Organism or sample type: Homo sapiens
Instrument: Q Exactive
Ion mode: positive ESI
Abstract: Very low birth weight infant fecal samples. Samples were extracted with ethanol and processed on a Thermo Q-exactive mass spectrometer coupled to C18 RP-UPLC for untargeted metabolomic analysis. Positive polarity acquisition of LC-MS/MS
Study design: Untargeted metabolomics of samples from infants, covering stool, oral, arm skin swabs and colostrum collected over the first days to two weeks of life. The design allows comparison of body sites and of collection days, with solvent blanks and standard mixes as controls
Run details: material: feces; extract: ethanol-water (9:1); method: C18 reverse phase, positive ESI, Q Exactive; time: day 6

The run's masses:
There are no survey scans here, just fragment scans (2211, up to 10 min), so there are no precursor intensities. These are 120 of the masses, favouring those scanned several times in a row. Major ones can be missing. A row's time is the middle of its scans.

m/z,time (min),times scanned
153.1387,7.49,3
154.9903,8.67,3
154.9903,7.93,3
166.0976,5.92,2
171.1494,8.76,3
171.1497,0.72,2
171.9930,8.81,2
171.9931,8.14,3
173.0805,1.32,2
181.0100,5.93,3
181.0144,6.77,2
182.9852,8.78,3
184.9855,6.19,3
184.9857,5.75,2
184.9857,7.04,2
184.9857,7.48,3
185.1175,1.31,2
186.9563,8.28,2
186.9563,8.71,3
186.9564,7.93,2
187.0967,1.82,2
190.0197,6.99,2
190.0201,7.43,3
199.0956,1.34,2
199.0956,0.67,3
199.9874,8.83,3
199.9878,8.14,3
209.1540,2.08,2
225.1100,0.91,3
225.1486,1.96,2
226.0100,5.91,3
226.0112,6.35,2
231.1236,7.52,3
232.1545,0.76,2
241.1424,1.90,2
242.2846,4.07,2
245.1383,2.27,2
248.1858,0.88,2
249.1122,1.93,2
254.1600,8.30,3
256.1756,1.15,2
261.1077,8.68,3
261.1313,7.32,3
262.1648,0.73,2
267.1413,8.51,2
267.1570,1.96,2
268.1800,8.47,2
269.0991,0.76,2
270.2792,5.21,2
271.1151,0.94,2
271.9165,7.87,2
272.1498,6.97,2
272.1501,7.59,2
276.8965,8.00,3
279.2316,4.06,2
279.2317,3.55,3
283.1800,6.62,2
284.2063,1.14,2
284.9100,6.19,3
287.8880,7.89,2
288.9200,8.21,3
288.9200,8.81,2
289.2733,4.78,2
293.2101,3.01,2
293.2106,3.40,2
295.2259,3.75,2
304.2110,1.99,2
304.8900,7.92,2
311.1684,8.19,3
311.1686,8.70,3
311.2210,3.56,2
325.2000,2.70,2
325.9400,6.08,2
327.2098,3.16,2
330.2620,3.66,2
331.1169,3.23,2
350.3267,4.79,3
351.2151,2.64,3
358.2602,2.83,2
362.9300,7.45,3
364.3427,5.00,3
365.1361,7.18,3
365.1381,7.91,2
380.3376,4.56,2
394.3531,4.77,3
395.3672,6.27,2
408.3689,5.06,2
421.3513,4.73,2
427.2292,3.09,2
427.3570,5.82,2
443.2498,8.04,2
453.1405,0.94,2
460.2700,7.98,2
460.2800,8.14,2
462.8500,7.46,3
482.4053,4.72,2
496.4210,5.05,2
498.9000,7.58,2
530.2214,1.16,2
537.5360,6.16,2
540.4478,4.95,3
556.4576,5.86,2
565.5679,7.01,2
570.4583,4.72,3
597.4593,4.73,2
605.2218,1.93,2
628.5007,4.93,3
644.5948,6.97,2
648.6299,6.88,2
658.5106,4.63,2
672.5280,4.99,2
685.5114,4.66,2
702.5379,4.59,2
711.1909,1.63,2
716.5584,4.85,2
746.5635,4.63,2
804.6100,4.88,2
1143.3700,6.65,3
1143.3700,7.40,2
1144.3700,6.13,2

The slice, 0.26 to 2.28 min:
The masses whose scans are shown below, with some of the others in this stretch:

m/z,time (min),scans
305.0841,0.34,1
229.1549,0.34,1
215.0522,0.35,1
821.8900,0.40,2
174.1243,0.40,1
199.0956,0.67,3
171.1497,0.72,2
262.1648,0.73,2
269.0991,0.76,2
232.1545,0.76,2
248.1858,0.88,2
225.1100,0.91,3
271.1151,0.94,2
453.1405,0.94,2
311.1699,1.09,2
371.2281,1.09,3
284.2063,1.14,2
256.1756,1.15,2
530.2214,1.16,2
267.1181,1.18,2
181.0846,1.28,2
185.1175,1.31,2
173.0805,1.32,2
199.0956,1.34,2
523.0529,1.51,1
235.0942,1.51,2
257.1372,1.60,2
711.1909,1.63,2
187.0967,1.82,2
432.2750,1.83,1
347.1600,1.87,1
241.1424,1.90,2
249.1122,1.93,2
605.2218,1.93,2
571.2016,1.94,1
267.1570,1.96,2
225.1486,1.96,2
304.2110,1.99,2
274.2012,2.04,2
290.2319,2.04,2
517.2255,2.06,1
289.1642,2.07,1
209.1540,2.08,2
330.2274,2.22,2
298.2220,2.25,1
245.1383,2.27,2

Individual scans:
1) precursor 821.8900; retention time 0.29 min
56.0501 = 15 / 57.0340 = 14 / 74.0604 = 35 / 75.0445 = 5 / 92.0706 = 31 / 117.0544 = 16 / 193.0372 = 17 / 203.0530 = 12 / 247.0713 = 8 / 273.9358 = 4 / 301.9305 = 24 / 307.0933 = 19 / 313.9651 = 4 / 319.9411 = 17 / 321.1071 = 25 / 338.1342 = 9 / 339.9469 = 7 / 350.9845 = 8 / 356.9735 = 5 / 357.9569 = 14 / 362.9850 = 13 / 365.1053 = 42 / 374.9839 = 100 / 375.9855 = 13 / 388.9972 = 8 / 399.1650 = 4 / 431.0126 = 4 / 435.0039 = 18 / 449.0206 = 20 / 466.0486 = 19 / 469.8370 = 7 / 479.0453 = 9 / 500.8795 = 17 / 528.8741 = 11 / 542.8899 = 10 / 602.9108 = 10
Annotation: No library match. Formula: undetermined. Fragments with one fitting formula: 117.0544 C5H9O3+, 92.0706 C3H10NO2+, 74.0604 C3H8NO+, 57.0340 C3H5O+, 56.0501 C3H6N+.

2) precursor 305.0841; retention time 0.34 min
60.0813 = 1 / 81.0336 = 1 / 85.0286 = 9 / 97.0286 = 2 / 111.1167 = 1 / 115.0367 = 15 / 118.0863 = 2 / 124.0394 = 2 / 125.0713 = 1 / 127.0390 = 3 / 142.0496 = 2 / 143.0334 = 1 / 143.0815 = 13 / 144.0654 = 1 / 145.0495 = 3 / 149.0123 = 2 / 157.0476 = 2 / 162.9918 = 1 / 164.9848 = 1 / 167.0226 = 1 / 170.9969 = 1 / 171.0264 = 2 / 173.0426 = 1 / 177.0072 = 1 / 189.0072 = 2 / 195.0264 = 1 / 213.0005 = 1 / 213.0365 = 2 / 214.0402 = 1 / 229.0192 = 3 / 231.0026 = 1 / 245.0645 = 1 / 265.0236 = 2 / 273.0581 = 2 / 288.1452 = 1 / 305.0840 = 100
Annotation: Ion C10H18NaO9+, likely [M+Na]+ of C10H18O9; structure open. This scan alone may not settle the call. Estimated probability 0.72.
Fragment ions: 305.0840 C10H18NaO9+ precursor; 273.0581 C9H14NaO8+ (CH4O lost); 245.0645 C8H14NaO7+ (C2H4O2 lost); 213.0365 C7H10NaO6+ (C3H8O3 lost); 173.0426 C5H10NaO5+; 171.0264 C5H8NaO5+; 157.0476 C5H10NaO4+; 145.0495 C6H9O4+; 143.0334 C6H7O4+; 127.0390 C6H7O3+; 115.0367 C3H8NaO3+; 97.0286 C5H5O2+; 85.0286 C4H5O2+; 81.0336 C5H5O+

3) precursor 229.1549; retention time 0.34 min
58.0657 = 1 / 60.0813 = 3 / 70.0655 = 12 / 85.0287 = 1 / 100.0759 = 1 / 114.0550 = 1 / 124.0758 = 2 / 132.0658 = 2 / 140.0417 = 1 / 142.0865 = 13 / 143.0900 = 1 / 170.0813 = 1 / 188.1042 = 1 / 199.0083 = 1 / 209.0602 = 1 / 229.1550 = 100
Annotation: Likely Tmap, CC(C(=O)N1CCCC1C(=O)[O-])[N+](C)(C)C (C11H21N2O3, [M]+). Estimated probability 0.70. Likely class: Carboxylic acids and derivatives.
Ranked candidates for C11H20N2O3 [M]+: Tmap, CC(C(=O)N1CCCC1C(=O)[O-])[N+](C)(C)C, p=70%; not listed, p=30%
Fragment ions: 229.1550 C11H21N2O3+ precursor; 170.0813 C8H12NO3+ (C3H9N lost); 142.0865 C7H12NO2+ (C4H9NO lost); 132.0658 C5H10NO3+ (C6H11N lost); 124.0758 C7H10NO+; 114.0550 C5H8NO2+; 100.0759 C5H10NO+; 70.0655 C4H8N+ pyrrolinium (proline/pyrrolidine immonium); 60.0813 C3H10N+ protonated trimethylamine; 58.0657 C3H8N+

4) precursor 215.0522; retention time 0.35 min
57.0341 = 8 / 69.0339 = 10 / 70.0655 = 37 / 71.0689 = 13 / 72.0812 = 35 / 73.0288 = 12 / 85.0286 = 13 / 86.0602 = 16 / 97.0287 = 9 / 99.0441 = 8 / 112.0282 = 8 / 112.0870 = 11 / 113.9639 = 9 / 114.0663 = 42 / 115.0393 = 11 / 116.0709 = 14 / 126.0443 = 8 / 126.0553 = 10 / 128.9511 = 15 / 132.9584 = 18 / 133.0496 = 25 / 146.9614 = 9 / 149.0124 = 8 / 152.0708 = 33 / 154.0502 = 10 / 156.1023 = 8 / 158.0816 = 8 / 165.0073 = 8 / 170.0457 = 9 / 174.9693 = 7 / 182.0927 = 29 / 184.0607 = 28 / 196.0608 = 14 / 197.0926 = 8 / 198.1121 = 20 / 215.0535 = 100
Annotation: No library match. Formula: undetermined. Fragments with one fitting formula: 115.0393 C5H7O3+, 85.0286 C4H5O2+, 73.0288 C3H5O2+, 69.0339 C4H5O+, 57.0341 C3H5O+.

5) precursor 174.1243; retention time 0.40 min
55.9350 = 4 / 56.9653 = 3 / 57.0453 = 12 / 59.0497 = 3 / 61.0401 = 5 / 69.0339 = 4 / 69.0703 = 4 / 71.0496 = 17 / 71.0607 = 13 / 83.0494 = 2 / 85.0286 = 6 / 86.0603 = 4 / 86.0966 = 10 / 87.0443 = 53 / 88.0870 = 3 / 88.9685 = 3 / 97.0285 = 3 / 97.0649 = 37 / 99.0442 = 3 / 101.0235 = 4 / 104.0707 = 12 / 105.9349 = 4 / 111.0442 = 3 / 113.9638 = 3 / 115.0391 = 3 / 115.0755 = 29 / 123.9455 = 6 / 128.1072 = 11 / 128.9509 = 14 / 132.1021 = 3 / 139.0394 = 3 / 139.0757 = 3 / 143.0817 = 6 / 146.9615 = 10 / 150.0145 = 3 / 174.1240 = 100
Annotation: Ion C7H16N3O2+, likely [M+H]+ of C7H15N3O2; structure open. Estimated probability 0.94.
Ranked candidates for C7H15N3O2 [M+H]+: CN=C(NC)NCCCC(=O)O (in silico), p=22%; not listed, p=78%
Fragment ions: 174.1240 C7H16N3O2+ precursor; 143.0817 C6H11N2O2+ (CH5N lost); 132.1021 C6H14NO2+ (CH2N2 lost); 115.0755 C6H11O2+ (CH5N3 lost); 104.0707 C4H10NO2+ (C3H6N2 lost); 99.0442 C5H7O2+ (C2H9N3 lost); 97.0649 C6H9O+ (CH7N3O lost); 88.0870 C3H10N3+ (C4H6O2 lost); 87.0443 C4H7O2+ (C3H9N3 lost); 86.0966 C5H12N+ (C2H4N2O2 lost); 86.0603 C4H8NO+ (C3H8N2O lost); 85.0286 C4H5O2+ (C3H11N3 lost); 83.0494 C5H7O+ (C2H9N3O lost); 71.0607 C3H7N2+; 71.0496 C4H7O+; 69.0703 C5H9+; 69.0339 C4H5O+; 57.0453 C2H5N2+

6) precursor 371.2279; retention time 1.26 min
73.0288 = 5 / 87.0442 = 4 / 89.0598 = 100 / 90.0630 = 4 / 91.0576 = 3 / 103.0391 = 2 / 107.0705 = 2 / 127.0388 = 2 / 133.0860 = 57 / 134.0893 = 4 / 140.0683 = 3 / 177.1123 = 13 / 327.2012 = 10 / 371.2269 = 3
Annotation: Composition C16H35O9+; not identified further. Estimated probability 0.99. Likely class: Organooxygen compounds.
Fragment ions: 371.2269 C16H35O9+ precursor; 327.2012 C14H31O8+ (C2H4O lost); 177.1123 C8H17O4+; 133.0860 C6H13O3+; 89.0598 C4H9O2+; 87.0442 C4H7O2+; 73.0288 C3H5O2+

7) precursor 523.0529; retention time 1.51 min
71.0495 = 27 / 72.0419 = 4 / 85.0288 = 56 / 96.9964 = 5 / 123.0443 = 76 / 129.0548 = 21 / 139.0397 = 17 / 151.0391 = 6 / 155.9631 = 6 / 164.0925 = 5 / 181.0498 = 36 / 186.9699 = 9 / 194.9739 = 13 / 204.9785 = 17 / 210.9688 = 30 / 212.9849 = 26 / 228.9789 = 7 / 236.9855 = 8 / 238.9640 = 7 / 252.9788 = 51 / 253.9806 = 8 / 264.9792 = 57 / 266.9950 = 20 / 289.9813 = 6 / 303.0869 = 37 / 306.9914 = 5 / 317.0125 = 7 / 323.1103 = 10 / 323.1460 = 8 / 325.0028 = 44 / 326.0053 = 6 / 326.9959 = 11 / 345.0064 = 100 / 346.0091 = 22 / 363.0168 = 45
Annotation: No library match. Tentative formulas, best first: C20H20NaO13S+ 0.15. Fragments with one fitting formula: 139.0397 C7H7O3+, 85.0288 C4H5O2+, 71.0495 C4H7O+.

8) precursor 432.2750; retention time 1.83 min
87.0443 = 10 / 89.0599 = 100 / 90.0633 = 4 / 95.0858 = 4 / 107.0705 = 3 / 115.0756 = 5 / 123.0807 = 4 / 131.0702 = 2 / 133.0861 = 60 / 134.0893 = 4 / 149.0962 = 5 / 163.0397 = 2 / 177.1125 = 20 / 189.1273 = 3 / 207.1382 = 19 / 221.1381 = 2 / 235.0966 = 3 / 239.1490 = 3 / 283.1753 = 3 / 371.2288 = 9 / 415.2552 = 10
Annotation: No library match. Tentative formulas, best first: C25H38NO5+ 0.50. Fragments with one fitting formula: 89.0599 C4H9O2+, 87.0443 C4H7O2+. Possible markers: 89.0599 (polyethylene glycol unit).

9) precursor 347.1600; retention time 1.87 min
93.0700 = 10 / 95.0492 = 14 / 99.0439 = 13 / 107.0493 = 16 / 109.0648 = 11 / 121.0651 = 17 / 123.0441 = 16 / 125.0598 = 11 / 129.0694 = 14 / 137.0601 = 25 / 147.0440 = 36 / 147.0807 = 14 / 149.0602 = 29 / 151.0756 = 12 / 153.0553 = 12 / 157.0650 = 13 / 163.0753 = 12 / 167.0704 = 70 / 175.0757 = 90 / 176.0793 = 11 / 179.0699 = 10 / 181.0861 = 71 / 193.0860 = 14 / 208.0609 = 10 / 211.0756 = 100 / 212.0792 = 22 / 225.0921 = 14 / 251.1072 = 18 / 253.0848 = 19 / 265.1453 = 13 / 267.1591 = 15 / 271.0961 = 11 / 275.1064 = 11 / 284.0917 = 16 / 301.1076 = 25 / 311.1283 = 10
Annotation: Tentative composition C18H23N2O5+. Estimated probability 0.55.
Fragment ions: 301.1076 C17H17O5+ (CH6N2 lost); 284.0917 C16H14NO4+; 271.0961 C16H15O4+ (C2H8N2O lost); 265.1453 C15H21O4+ (C3H2N2O lost); 253.0848 C16H13O3+; 251.1072 C17H15O2+; 225.0921 C15H13O2+; 211.0756 C14H11O2+; 208.0609 C10H10NO4+; 193.0860 C11H13O3+; 181.0861 C10H13O3+; 179.0699 C10H11O3+; 175.0757 C11H11O2+; 167.0704 C9H11O3+; 163.0753 C10H11O2+; 157.0650 C11H9O+; 153.0553 C8H9O3+; 151.0756 C9H11O2+; 149.0602 C9H9O2+; 147.0807 C10H11O+; 147.0440 C9H7O2+; 137.0601 C8H9O2+; 129.0694 C10H9+; 125.0598 C7H9O2+; 123.0441 C7H7O2+; 121.0651 C8H9O+; 109.0648 C7H9O+; 107.0493 C7H7O+; 99.0439 C5H7O2+; 95.0492 C6H7O+; 93.0700 C7H9+

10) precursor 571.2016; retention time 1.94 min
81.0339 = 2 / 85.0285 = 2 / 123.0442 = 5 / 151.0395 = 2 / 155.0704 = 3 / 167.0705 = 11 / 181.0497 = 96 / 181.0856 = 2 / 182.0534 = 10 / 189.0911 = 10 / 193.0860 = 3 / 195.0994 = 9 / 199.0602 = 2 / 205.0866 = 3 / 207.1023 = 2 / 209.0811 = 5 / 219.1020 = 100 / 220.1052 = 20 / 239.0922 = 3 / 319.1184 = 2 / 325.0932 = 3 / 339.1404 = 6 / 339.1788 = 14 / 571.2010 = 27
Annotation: Ion C26H35O14+, likely [M+H]+ of C26H34O14; structure open. Estimated probability 0.95.
Fragment ions: 571.2010 C26H35O14+ precursor; 339.1788 C18H27O6+; 219.1020 C13H15O3+; 209.0811 C11H13O4+; 189.0911 C12H13O2+; 181.0497 C9H9O4+; 167.0705 C9H11O3+; 123.0442 C7H7O2+

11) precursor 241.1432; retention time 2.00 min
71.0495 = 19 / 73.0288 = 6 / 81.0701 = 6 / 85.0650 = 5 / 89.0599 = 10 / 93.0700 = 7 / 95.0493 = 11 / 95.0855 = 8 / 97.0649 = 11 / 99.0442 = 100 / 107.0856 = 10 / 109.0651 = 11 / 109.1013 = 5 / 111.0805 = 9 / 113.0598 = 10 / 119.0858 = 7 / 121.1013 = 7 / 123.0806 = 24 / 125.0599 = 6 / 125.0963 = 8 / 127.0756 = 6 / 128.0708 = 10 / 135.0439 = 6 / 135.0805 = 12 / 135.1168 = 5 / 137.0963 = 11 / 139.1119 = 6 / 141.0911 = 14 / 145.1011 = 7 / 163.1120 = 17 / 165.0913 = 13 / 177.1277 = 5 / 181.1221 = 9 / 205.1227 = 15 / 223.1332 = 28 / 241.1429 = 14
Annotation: Composition C13H21O4+; not identified further. Estimated probability 0.99.
Fragment ions: 241.1429 C13H21O4+ precursor; 223.1332 C13H19O3+ (H2O lost); 205.1227 C13H17O2+ (2 H2O lost); 181.1221 C11H17O2+ (C2H4O2 lost); 177.1277 C12H17O+ (CH2O2 + H2O lost); 165.0913 C10H13O2+ (C3H8O2 lost); 163.1120 C11H15O+ (C2H6O3 lost); 145.1011 C11H13+; 141.0911 C8H13O2+; 139.1119 C9H15O+; 137.0963 C9H13O+; 135.1168 C10H15+; 135.0805 C9H11O+; 127.0756 C7H11O2+; 125.0963 C8H13O+; 125.0599 C7H9O2+; 123.0806 C8H11O+; 121.1013 C9H13+; 119.0858 C9H11+; 113.0598 C6H9O2+; 111.0805 C7H11O+; 109.1013 C8H13+; 109.0651 C7H9O+; 107.0856 C8H11+; 99.0442 C5H7O2+; 97.0649 C6H9O+; 95.0855 C7H11+; 95.0493 C6H7O+; 93.0700 C7H9+; 89.0599 C4H9O2+; 85.0650 C5H9O+; 81.0701 C6H9+; 73.0288 C3H5O2+; 71.0495 C4H7O+

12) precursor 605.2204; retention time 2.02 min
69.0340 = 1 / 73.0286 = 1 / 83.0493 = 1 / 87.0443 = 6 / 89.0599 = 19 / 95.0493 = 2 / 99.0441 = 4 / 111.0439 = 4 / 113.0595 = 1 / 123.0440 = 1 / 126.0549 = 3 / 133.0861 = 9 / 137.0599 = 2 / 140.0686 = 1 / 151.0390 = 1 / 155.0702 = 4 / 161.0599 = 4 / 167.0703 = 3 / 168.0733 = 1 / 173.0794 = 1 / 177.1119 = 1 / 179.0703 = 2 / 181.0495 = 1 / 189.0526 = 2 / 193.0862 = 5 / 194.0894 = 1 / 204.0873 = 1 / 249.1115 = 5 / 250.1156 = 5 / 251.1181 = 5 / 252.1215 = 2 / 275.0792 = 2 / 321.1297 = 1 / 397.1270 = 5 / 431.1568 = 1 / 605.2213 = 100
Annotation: Tentatively Lyoniresinol 9'-glucoside, COc1cc(C2c3c(cc(OC)c(O)c3OC)CC(CO)C2COC2OC(CO)C(O)C(O)C2O)cc(OC)c1O or a related isomer (C28H38O13, [M+Na]+). Estimated probability 0.67.
Ranked candidates for C28H38O13 [M+Na]+: Lyoniresinol 9'-glucoside, COc1cc(C2c3c(cc(OC)c(O)c3OC)CC(CO)C2COC2OC(CO)C(O)C(O)C2O)cc(OC)c1O, p=25%; Lyoniresinol 9-glucoside, COc1cc(C2c3c(cc(OC)c(O)c3OC)CC(COC3OC(CO)C(O)C(O)C3O)C2CO)cc(OC)c1O, p=4%; COc1cc(C2c3c(cc(OC)c(O)c3OC)CC(CO)C2C2(OC)OC(CO)C(O)C(O)C2O)cc(OC)c1O, p=4%; not listed, p=67%
Fragment ions: 605.2213 C28H38NaO13+ precursor; 431.1568 C19H27O11+; 397.1270 C20H22NaO7+; 193.0862 C11H13O3+; 189.0526 C9H10NaO3+; 181.0495 C9H9O4+; 179.0703 C10H11O3+; 177.1119 C8H17O4+; 173.0794 C6H14NaO4+; 167.0703 C9H11O3+; 161.0599 C10H9O2+; 155.0702 C8H11O3+; 151.0390 C8H7O3+; 137.0599 C8H9O2+; 133.0861 C6H13O3+; 123.0440 C7H7O2+; 113.0595 C6H9O2+; 111.0439 C6H7O2+; 99.0441 C5H7O2+; 95.0493 C6H7O+; 89.0599 C4H9O2+; 87.0443 C4H7O2+; 83.0493 C5H7O+; 73.0286 C3H5O2+; 69.0340 C4H5O+

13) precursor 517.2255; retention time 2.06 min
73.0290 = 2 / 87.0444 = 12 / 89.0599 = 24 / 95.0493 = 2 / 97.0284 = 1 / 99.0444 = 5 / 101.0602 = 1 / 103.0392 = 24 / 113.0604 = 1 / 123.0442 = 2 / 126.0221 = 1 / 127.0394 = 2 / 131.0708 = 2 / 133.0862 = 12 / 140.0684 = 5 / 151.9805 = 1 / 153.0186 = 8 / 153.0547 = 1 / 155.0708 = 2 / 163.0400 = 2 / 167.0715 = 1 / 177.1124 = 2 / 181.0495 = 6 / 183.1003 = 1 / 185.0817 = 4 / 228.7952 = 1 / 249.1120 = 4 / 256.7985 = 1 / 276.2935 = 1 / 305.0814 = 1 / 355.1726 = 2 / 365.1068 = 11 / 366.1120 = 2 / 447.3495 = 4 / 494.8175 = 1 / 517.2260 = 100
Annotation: Ion C22H38NaO12+, likely [M+Na]+ of C22H38O12; structure open. Estimated probability 0.90.
Fragment ions: 517.2260 C22H38NaO12+ precursor; 355.1726 C16H28NaO7+; 249.1120 C14H17O4+; 185.0817 C9H13O4+; 183.1003 C8H16NaO3+; 181.0495 C9H9O4+; 177.1124 C8H17O4+; 167.0715 C9H11O3+; 163.0400 C9H7O3+; 155.0708 C8H11O3+; 153.0547 C8H9O3+; 153.0186 C7H5O4+; 133.0862 C6H13O3+; 131.0708 C6H11O3+; 127.0394 C6H7O3+; 123.0442 C7H7O2+; 113.0604 C6H9O2+; 103.0392 C4H7O3+; 101.0602 C5H9O2+; 99.0444 C5H7O2+; 97.0284 C5H5O2+; 95.0493 C6H7O+; 89.0599 C4H9O2+; 87.0444 C4H7O2+; 73.0290 C3H5O2+

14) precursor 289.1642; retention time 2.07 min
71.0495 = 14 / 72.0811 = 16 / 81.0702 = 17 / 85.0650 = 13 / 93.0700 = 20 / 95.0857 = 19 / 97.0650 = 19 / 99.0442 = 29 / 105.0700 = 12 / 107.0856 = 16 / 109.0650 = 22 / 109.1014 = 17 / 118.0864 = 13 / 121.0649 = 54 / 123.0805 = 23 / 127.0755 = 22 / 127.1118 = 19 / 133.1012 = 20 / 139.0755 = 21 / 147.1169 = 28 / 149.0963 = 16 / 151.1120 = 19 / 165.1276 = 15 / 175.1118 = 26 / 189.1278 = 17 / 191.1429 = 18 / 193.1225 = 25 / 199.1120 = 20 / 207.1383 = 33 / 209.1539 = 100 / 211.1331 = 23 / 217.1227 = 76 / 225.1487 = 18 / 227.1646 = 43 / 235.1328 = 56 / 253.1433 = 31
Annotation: Ion C14H25O6+, likely [M+H]+ of C14H24O6; structure open. Estimated probability 0.94.
Ranked candidates for C14H24O6 [M+H]+: 3,10-dihydroxy-4,9-dimethyldodec-6-enedioic acid, CC(CC=CCC(C)C(O)CC(=O)O)C(O)CC(=O)O, p=20%; not listed, p=80%
Fragment ions: 253.1433 C14H21O4+ (2 H2O lost); 235.1328 C14H19O3+ (3 H2O lost); 227.1646 C13H23O3+ (CH2O3 lost); 225.1487 C13H21O3+ (CH2O2 + H2O lost); 217.1227 C14H17O2+; 211.1331 C12H19O3+ (C2H6O3 lost); 209.1539 C13H21O2+ (CH4O4 lost); 207.1383 C13H19O2+; 199.1120 C14H15O+; 193.1225 C12H17O2+; 191.1429 C13H19O+; 189.1278 C13H17O+; 175.1118 C12H15O+; 165.1276 C11H17O+; 151.1120 C10H15O+; 149.0963 C10H13O+; 147.1169 C11H15+; 139.0755 C8H11O2+; 133.1012 C10H13+; 127.1118 C8H15O+; 127.0755 C7H11O2+; 123.0805 C8H11O+; 121.0649 C8H9O+; 109.1014 C8H13+; 109.0650 C7H9O+; 107.0856 C8H11+; 105.0700 C8H9+; 99.0442 C5H7O2+; 97.0650 C6H9O+; 95.0857 C7H11+; 93.0700 C7H9+; 85.0650 C5H9O+; 81.0702 C6H9+; 71.0495 C4H7O+

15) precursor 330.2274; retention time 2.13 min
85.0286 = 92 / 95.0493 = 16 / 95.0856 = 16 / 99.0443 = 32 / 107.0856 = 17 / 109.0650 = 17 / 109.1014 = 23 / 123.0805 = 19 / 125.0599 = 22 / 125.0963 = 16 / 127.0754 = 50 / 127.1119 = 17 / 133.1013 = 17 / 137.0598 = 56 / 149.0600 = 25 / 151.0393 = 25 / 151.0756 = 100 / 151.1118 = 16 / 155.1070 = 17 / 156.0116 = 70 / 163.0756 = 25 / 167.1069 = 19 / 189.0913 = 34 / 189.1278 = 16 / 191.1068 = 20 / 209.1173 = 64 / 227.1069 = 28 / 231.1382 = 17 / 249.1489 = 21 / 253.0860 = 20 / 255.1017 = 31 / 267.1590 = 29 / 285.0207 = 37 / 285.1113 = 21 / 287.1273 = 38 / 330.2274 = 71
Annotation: [M+H]+ of CAR 10:1;O, C17H31NO5 (rule-based lipid annotation). The places of the oxygens and of any double bond are not determined.
Fragment ions: 330.2274 C17H32NO5+ precursor; 267.1590 C15H23O4+; 249.1489 C15H21O3+; 231.1382 C15H19O2+; 167.1069 C10H15O2+; 163.0756 C10H11O2+; 155.1070 C9H15O2+; 151.1118 C10H15O+; 151.0756 C9H11O2+; 151.0393 C8H7O3+; 149.0600 C9H9O2+; 137.0598 C8H9O2+; 133.1013 C10H13+; 127.1119 C8H15O+; 127.0754 C7H11O2+; 125.0963 C8H13O+; 125.0599 C7H9O2+; 123.0805 C8H11O+; 109.1014 C8H13+; 109.0650 C7H9O+; 107.0856 C8H11+; 99.0443 C5H7O2+; 95.0856 C7H11+; 95.0493 C6H7O+; 85.0286 C4H5O2+

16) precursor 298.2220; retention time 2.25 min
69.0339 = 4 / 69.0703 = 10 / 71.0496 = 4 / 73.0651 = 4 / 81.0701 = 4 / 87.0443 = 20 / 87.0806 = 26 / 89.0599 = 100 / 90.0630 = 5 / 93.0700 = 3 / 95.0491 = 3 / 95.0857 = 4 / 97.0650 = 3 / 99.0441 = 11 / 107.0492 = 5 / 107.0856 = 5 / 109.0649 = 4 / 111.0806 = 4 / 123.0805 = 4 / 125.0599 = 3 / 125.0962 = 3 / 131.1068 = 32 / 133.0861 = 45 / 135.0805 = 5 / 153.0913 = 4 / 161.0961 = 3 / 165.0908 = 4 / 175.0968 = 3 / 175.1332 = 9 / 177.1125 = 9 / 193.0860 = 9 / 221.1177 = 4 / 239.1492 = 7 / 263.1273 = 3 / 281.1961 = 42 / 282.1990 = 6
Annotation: Ion C13H32NO6+, likely [M+NH4]+ of C13H28O6; structure open. Estimated probability 0.99.
Fragment ions: 281.1961 C13H29O6+ (NH3 lost); 239.1492 C10H23O6+ (C3H9N lost); 153.0913 C9H13O2+; 135.0805 C9H11O+; 133.0861 C6H13O3+; 131.1068 C7H15O2+; 123.0805 C8H11O+; 111.0806 C7H11O+; 109.0649 C7H9O+; 107.0856 C8H11+; 107.0492 C7H7O+; 99.0441 C5H7O2+; 89.0599 C4H9O2+; 87.0806 C5H11O+; 87.0443 C4H7O2+; 81.0701 C6H9+; 69.0703 C5H9+; 69.0339 C4H5O+

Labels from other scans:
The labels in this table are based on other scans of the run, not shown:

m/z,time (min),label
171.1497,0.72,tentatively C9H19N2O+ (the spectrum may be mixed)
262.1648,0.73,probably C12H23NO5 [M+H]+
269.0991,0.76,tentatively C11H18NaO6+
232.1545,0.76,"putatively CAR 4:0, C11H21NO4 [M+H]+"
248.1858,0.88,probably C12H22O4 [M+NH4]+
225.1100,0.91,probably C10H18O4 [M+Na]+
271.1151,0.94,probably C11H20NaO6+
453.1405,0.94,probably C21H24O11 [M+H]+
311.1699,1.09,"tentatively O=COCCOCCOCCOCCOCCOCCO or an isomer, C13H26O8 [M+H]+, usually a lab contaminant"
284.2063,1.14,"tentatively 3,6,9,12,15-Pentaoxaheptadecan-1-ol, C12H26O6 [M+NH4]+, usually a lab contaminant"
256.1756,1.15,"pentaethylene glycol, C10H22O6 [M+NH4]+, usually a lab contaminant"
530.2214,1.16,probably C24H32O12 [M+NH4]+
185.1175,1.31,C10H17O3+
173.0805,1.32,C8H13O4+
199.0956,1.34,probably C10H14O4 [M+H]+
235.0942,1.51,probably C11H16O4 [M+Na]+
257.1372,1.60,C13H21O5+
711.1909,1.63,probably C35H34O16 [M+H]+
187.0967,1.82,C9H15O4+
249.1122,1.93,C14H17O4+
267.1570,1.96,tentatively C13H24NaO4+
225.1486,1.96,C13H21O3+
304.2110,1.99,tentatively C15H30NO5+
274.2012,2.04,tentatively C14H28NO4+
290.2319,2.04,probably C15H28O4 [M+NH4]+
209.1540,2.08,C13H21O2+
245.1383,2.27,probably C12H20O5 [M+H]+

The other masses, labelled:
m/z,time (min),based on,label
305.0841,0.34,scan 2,probably C10H18O9 [M+Na]+
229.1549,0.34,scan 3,"likely Tmap, C11H21N2O3 [M]+"
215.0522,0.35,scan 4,not assigned
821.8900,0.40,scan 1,not assigned
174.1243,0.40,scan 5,probably C7H15N3O2 [M+H]+
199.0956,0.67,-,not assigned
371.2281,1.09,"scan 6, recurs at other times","C16H35O9+ (perhaps background, or a peak's tail)"
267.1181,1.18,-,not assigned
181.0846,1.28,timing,probably [M+H-H2O]+ of the molecule that gives 199.0956 (C10H14O4)
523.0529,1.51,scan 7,not assigned
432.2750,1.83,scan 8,not assigned
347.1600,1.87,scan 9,tentatively C18H23N2O5+
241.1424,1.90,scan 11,C13H21O4+
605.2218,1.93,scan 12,"tentatively Lyoniresinol 9'-glucoside or an isomer, C28H38O13 [M+Na]+"
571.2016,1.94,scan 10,probably C26H34O14 [M+H]+
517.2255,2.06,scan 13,probably C22H38O12 [M+Na]+
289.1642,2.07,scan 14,probably C14H24O6 [M+H]+
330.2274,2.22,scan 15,"CAR 10:1;O, C17H31NO5 [M+H]+"
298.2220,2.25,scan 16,"probably C13H28O6 [M+NH4]+, in a PEG-type series, so probably a contaminant"

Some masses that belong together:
- At 1.34 min, 2 masses probably come from one molecule, C10H14O4: 199.0956 [M+H]+ and 181.0846 [M+H-H2O]+.